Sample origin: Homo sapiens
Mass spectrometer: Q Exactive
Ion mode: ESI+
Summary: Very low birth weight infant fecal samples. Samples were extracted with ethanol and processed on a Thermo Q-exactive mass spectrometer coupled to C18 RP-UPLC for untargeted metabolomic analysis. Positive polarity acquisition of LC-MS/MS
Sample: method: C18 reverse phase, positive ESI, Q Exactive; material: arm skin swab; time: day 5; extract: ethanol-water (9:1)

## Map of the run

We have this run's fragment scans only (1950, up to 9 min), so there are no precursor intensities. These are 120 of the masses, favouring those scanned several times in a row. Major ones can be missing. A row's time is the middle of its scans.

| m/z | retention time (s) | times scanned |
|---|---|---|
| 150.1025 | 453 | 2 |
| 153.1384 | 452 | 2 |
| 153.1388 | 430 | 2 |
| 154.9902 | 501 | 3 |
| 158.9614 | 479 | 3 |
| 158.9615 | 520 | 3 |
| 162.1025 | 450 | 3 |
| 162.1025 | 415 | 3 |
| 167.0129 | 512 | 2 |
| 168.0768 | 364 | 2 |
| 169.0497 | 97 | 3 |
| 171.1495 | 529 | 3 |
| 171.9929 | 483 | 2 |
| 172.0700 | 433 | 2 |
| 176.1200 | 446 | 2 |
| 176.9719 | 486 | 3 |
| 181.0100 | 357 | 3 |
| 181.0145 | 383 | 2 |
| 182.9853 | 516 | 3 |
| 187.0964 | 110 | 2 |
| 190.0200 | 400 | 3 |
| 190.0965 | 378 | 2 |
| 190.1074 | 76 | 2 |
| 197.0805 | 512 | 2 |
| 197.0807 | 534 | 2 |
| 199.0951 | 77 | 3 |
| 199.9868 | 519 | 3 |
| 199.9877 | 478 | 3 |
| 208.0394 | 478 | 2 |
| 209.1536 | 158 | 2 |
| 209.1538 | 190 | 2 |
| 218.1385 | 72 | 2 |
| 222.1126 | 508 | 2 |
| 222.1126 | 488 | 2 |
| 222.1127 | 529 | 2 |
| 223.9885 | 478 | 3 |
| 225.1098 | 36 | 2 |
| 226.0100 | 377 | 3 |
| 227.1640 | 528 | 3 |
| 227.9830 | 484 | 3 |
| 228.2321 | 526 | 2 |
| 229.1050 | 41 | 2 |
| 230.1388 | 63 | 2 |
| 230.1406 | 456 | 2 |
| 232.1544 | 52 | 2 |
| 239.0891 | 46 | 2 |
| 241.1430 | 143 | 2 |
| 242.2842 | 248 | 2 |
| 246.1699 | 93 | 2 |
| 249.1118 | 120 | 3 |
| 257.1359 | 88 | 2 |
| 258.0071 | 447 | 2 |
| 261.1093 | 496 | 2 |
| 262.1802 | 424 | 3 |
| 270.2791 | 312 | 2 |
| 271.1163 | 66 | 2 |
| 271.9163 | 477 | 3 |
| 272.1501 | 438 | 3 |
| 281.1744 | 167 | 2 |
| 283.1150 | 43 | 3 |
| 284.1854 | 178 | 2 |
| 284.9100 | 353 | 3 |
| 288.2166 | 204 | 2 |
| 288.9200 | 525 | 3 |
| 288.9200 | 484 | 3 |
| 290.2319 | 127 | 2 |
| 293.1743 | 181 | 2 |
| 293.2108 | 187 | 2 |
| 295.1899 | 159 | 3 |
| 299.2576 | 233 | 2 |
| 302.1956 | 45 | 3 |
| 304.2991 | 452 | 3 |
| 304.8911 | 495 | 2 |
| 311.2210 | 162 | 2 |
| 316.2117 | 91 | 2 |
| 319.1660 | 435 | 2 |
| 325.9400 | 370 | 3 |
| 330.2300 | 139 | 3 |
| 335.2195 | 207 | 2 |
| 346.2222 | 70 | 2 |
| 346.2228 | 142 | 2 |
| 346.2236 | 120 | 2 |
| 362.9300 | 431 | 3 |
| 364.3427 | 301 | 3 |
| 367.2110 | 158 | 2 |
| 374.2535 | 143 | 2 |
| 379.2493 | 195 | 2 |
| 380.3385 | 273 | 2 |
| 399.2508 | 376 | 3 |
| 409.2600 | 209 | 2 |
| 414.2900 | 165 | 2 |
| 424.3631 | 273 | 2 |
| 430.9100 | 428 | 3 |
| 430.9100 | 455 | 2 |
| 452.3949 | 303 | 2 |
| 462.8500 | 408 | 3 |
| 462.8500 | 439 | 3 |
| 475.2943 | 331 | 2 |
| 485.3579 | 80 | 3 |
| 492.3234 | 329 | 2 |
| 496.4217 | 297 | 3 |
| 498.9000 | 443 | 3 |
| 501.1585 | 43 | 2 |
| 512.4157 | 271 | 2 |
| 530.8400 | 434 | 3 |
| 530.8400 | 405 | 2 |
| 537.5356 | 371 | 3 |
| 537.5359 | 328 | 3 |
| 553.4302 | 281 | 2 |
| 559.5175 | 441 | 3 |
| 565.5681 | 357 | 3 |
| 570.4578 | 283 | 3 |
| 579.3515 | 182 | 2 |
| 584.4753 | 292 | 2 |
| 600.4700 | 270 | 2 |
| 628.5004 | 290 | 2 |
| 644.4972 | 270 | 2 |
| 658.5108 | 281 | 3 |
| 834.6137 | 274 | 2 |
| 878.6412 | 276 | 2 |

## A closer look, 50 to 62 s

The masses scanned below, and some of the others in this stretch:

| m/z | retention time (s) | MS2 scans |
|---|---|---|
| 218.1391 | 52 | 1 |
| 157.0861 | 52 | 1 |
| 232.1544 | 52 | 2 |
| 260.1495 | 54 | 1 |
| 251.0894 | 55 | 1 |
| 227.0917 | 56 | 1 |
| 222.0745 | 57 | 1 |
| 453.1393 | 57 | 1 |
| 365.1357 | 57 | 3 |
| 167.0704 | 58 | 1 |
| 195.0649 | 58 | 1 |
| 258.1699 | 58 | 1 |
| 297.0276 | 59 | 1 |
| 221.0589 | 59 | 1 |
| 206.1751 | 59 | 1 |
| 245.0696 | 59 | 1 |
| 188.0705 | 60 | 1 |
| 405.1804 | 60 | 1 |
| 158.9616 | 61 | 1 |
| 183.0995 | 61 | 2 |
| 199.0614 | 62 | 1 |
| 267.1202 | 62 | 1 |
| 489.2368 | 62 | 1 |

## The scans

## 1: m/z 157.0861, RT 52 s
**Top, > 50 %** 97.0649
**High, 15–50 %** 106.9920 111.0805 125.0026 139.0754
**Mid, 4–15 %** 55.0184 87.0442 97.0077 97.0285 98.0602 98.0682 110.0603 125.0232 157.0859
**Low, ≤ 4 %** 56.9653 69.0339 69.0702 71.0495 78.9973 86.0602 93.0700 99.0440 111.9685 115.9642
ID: Ion C8H13O3+, likely [M+H]+ of C8H12O3; structure open.
Candidates for C8H12O3 [M+H]+, with the chance of each: 6-(2-oxopropyl)oxan-2-one, CC(=O)CC1CCCC(=O)O1, p=14%; 5-butanoyloxolan-2-one, CCCC(=O)C1CCC(=O)O1, p=8%; 3-(3-oxobutyl)oxolan-2-one, CC(=O)CCC1CCOC1=O, p=4%; something else, p=74%
Annotated peaks: 157.0859 C8H13O3+ precursor; 139.0754 C8H11O2+ (H2O lost); 111.0805 C7H11O+ (CH2O2 lost); 97.0649 C6H9O+ (C2H4O2 lost); 97.0285 C5H5O2+ (C3H8O lost); 87.0442 C4H7O2+ (C4H6O lost); 55.0184 C3H3O+ (C5H10O2 lost)

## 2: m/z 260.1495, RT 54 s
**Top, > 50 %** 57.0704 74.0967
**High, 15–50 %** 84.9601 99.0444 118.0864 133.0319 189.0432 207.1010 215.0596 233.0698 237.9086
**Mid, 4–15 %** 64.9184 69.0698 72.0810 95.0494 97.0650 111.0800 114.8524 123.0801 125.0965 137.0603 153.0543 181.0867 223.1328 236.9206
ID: Tentative composition C12H22NO5+.
Annotated peaks: 207.1010 C12H15O3+ (2 H2O + NH3 lost); 181.0867 C10H13O3+; 137.0603 C8H9O2+; 125.0965 C8H13O+ (C4H9NO4 lost); 123.0801 C8H11O+ (C4H11NO4 lost); 118.0864 C5H12NO2+ (C7H10O3 lost); 111.0800 C7H11O+ (C5H11NO4 lost); 99.0444 C5H7O2+ (C7H15NO3 lost); 97.0650 C6H9O+ (C6H13NO4 lost); 95.0494 C6H7O+ (C6H15NO4 lost); 74.0967 C4H12N+ (C8H10O5 lost); 72.0810 C4H10N+ (C8H12O5 lost); 69.0698 C5H9+ (C7H13NO5 lost); 57.0704 C4H9+

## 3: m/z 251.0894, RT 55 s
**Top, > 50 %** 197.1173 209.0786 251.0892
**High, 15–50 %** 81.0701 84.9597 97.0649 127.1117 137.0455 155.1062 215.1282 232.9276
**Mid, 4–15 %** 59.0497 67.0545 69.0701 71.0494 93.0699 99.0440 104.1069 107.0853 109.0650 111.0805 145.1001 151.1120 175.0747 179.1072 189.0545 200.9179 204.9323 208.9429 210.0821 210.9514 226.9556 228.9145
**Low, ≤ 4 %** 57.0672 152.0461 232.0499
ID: Mass differences fit C2H2O to 209.0786. Small ions: 107.0853 C8H11+, 104.1069 C5H14NO+, 93.0699 C7H9+, 81.0701 C6H9+, 69.0701 C5H9+, 67.0545 C5H7+, 59.0497 C3H7O+.

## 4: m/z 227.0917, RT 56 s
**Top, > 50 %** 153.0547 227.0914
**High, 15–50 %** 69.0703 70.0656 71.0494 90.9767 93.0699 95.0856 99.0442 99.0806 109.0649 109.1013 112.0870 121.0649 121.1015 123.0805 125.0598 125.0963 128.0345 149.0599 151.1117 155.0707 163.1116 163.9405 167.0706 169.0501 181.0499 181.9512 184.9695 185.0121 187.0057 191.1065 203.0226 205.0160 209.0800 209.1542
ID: Mass differences fit H2O to 209.0800, C2H6O to 181.0499, C2H4O2 to 167.0706. Small ions: 155.0707 C8H11O3+, 121.1015 C9H13+, 109.1013 C8H13+, 95.0856 C7H11+, 93.0699 C7H9+, 70.0656 C4H8N+, 69.0703 C5H9+. Possible markers: 70.0656 (proline immonium).

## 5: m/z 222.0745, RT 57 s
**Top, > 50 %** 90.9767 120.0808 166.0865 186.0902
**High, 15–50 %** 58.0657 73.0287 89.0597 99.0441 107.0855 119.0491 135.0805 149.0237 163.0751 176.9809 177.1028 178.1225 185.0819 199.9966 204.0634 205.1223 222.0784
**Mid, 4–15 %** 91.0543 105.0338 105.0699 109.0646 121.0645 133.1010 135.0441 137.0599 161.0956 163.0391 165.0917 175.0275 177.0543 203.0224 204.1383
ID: Ion C11H12NO4+, likely [M+H]+ of C11H11NO4; structure open. A better scan would help confirm this.
Annotated peaks: 222.0784 C11H12NO4+ precursor; 177.0543 C10H9O3+ (CH3NO lost); 166.0865 C9H12NO2+ (C2O2 lost); 163.0751 C10H11O2+ (CHNO2 lost); 163.0391 C9H7O3+ (C2H5NO lost); 149.0237 C8H5O3+ (C3H7NO lost); 137.0599 C8H9O2+ (C3H3NO2 lost); 135.0805 C9H11O+ (C2HNO3 lost); 135.0441 C8H7O2+ (C3H5NO2 lost); 121.0645 C8H9O+ (C3H3NO3 lost); 120.0808 C8H10N+ (C3H2O4 lost); 119.0491 C8H7O+ (C3H5NO3 lost); 109.0646 C7H9O+ (C4H3NO3 lost); 107.0855 C8H11+ (C3HNO4 lost); 105.0699 C8H9+ (C3H3NO4 lost); 105.0338 C7H5O+ (C4H7NO3 lost); 99.0441 C5H7O2+ (C6H5NO2 lost); 91.0543 C7H7+ (C4H5NO4 lost); 73.0287 C3H5O2+ (C8H7NO2 lost); 58.0657 C3H8N+ (C8H4O4 lost)

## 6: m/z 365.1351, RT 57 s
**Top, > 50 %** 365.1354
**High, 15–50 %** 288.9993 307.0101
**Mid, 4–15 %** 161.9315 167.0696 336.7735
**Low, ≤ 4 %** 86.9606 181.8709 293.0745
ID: Tentative composition C20H22NaO5+. A better scan would help confirm this.

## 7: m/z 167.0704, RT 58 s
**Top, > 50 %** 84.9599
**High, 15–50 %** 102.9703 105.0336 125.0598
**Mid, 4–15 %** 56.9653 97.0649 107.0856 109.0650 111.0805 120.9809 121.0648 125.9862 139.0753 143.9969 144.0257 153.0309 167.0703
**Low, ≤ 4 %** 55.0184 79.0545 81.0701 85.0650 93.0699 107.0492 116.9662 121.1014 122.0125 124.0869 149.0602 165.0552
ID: Ion formula C9H11O3+; adduct and structure open. Much of the strong signal is not assigned to this ion.

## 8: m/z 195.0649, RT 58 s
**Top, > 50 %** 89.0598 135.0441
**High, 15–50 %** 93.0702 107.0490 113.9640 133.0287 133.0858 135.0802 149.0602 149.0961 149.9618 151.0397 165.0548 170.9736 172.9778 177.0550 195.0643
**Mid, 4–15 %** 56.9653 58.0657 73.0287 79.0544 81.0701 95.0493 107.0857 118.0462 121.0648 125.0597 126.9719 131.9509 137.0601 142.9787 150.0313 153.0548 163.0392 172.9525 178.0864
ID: Ion C10H11O4+, likely [M+H]+ of C10H10O4; structure open.
Candidates for C10H10O4 [M+H]+, with the chance of each: Piperonyl acetate, CC(=O)OCc1ccc2c(c1)OCO2, p=11%; something else, p=89%
Annotated peaks: 195.0643 C10H11O4+ precursor; 177.0550 C10H9O3+ (H2O lost); 165.0548 C9H9O3+ (CH2O lost); 163.0392 C9H7O3+ (CH4O lost); 153.0548 C8H9O3+ (C2H2O lost); 151.0397 C8H7O3+ (C2H4O lost); 150.0313 C8H6O3+•; 149.0602 C9H9O2+ (CH2O2 lost); 137.0601 C8H9O2+ (C2H2O2 lost); 135.0441 C8H7O2+ (C2H4O2 lost); 133.0287 C8H5O2+ (C2H6O2 lost); 125.0597 C7H9O2+ (C3H2O2 lost); 121.0648 C8H9O+ (C2H2O3 lost); 107.0857 C8H11+ (C2O4 lost); 107.0490 C7H7O+ (C3H4O3 lost); 95.0493 C6H7O+ (C4H4O3 lost); 93.0702 C7H9+ (C3H2O4 lost); 81.0701 C6H9+ (C4H2O4 lost); 79.0544 C6H7+ (C4H4O4 lost); 73.0287 C3H5O2+ (C7H6O2 lost)

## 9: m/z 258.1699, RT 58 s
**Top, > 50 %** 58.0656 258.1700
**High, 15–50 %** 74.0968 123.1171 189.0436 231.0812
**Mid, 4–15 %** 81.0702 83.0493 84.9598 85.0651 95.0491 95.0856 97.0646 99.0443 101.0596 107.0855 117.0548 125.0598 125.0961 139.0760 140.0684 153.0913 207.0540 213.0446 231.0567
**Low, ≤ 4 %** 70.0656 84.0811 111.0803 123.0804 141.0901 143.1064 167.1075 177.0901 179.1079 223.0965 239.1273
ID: Ion formula C13H24NO4+; adduct and structure open.
Annotated peaks: 258.1700 C13H24NO4+ precursor; 179.1079 C11H15O2+; 177.0901 C11H13O2+; 167.1075 C10H15O2+ (C3H9NO2 lost); 153.0913 C9H13O2+ (C4H11NO2 lost); 143.1064 C8H15O2+ (C5H9NO2 lost); 141.0901 C8H13O2+ (C5H11NO2 lost); 139.0760 C8H11O2+ (C5H13NO2 lost); 125.0961 C8H13O+ (C5H11NO3 lost); 125.0598 C7H9O2+ (C6H15NO2 lost); 123.1171 C9H15+ (C4H9NO4 lost); 123.0804 C8H11O+ (C5H13NO3 lost); 117.0548 C5H9O3+ (C8H15NO lost); 111.0803 C7H11O+ (C6H13NO3 lost); 107.0855 C8H11+ (C5H13NO4 lost); 101.0596 C5H9O2+ (C8H15NO2 lost); 99.0443 C5H7O2+ (C8H17NO2 lost); 97.0646 C6H9O+ (C7H15NO3 lost); 95.0856 C7H11+ (C6H13NO4 lost); 95.0491 C6H7O+ (C7H17NO3 lost); 85.0651 C5H9O+ (C8H15NO3 lost); 83.0493 C5H7O+ (C8H17NO3 lost); 81.0702 C6H9+ (C7H15NO4 lost)

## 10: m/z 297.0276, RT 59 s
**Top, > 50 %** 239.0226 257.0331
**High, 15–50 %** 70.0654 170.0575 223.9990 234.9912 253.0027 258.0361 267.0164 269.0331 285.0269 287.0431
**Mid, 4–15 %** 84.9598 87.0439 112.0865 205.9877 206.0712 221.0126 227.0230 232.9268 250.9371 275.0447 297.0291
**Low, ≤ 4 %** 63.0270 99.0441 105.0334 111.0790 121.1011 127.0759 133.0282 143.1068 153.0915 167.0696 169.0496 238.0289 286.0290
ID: Mass differences fit CO to 269.0331, CH2O to 267.0164. Small ions: 87.0439 C4H7O2+, 70.0654 C4H8N+. Possible markers: 70.0654 (proline immonium). Formula candidates: C11H10N2O6P+, score 0.21; C12H10ClN2O5+, score 0.20.

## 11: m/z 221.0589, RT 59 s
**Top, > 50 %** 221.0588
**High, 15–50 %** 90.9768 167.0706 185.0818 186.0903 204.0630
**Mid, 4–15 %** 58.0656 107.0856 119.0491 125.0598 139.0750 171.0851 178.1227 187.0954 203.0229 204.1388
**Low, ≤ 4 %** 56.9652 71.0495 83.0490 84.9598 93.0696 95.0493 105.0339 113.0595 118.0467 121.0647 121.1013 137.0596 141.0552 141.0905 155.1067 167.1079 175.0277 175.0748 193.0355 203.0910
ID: Tentative composition C10H10ClN4+. A better scan would help confirm this.

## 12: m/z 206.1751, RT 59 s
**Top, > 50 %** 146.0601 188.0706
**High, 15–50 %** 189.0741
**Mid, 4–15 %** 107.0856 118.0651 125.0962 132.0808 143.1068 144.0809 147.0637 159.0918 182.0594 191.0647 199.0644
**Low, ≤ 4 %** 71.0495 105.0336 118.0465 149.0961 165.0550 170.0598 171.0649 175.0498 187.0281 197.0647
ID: Tentative composition C10H24NO3+. A better scan would help confirm this. Much of the strong signal is not assigned to this ion.

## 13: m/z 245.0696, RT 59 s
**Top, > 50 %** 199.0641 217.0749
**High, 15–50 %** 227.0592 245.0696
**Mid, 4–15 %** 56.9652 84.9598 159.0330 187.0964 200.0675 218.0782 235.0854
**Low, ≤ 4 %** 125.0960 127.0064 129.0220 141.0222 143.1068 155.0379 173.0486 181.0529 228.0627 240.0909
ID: Likely metal adduct ion.

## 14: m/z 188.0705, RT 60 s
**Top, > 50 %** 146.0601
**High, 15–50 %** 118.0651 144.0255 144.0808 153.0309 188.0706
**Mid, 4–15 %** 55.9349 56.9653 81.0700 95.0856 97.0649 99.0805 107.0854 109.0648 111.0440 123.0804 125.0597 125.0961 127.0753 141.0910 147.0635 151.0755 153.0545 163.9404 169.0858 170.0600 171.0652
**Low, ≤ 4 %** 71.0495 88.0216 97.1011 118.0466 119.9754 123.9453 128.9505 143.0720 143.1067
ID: Ion formula C11H10NO2+; adduct and structure open.
Annotated peaks: 188.0706 C11H10NO2+ precursor; 170.0600 C11H8NO+ (H2O lost); 146.0601 C9H8NO+ (C2H2O lost); 144.0808 C10H10N+ (CO2 lost); 118.0651 C8H8N+ (C3H2O2 lost); 111.0440 C6H7O2+ (C5H3N lost)

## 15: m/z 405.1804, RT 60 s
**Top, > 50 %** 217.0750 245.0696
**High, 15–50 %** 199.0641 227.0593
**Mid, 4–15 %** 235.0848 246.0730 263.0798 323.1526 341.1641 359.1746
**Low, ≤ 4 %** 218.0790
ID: Mass differences fit CH2O2 to 359.1746. Formula candidates: C16H29N4O6S+, score 0.16.

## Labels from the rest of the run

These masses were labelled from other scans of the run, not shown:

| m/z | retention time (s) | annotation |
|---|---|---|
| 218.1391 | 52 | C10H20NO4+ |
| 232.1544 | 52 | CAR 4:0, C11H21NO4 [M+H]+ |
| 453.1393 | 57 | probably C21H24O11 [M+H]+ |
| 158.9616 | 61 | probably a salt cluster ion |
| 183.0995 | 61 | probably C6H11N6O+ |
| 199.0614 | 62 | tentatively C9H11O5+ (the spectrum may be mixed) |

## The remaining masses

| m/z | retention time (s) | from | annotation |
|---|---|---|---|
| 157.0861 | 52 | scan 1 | probably C8H12O3 [M+H]+ |
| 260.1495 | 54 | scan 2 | tentatively C12H22NO5+ |
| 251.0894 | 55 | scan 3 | unlabelled |
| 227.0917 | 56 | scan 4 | unlabelled |
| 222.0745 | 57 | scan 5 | probably C11H11NO4 [M+H]+ |
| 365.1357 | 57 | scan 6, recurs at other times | tentatively C20H22NaO5+ (perhaps background, or a peak's tail) |
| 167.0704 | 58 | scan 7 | probably C9H11O3+ (the spectrum may be mixed) |
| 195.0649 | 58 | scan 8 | probably C10H10O4 [M+H]+ |
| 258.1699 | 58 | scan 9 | C13H24NO4+ |
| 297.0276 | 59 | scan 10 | unlabelled |
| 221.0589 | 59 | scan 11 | tentatively C10H10ClN4+ |
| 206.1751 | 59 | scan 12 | tentatively C10H24NO3+ (the spectrum may be mixed) |
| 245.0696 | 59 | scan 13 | probably a metal adduct ion |
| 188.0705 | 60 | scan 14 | C11H10NO2+ |
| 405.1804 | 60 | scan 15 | unlabelled |
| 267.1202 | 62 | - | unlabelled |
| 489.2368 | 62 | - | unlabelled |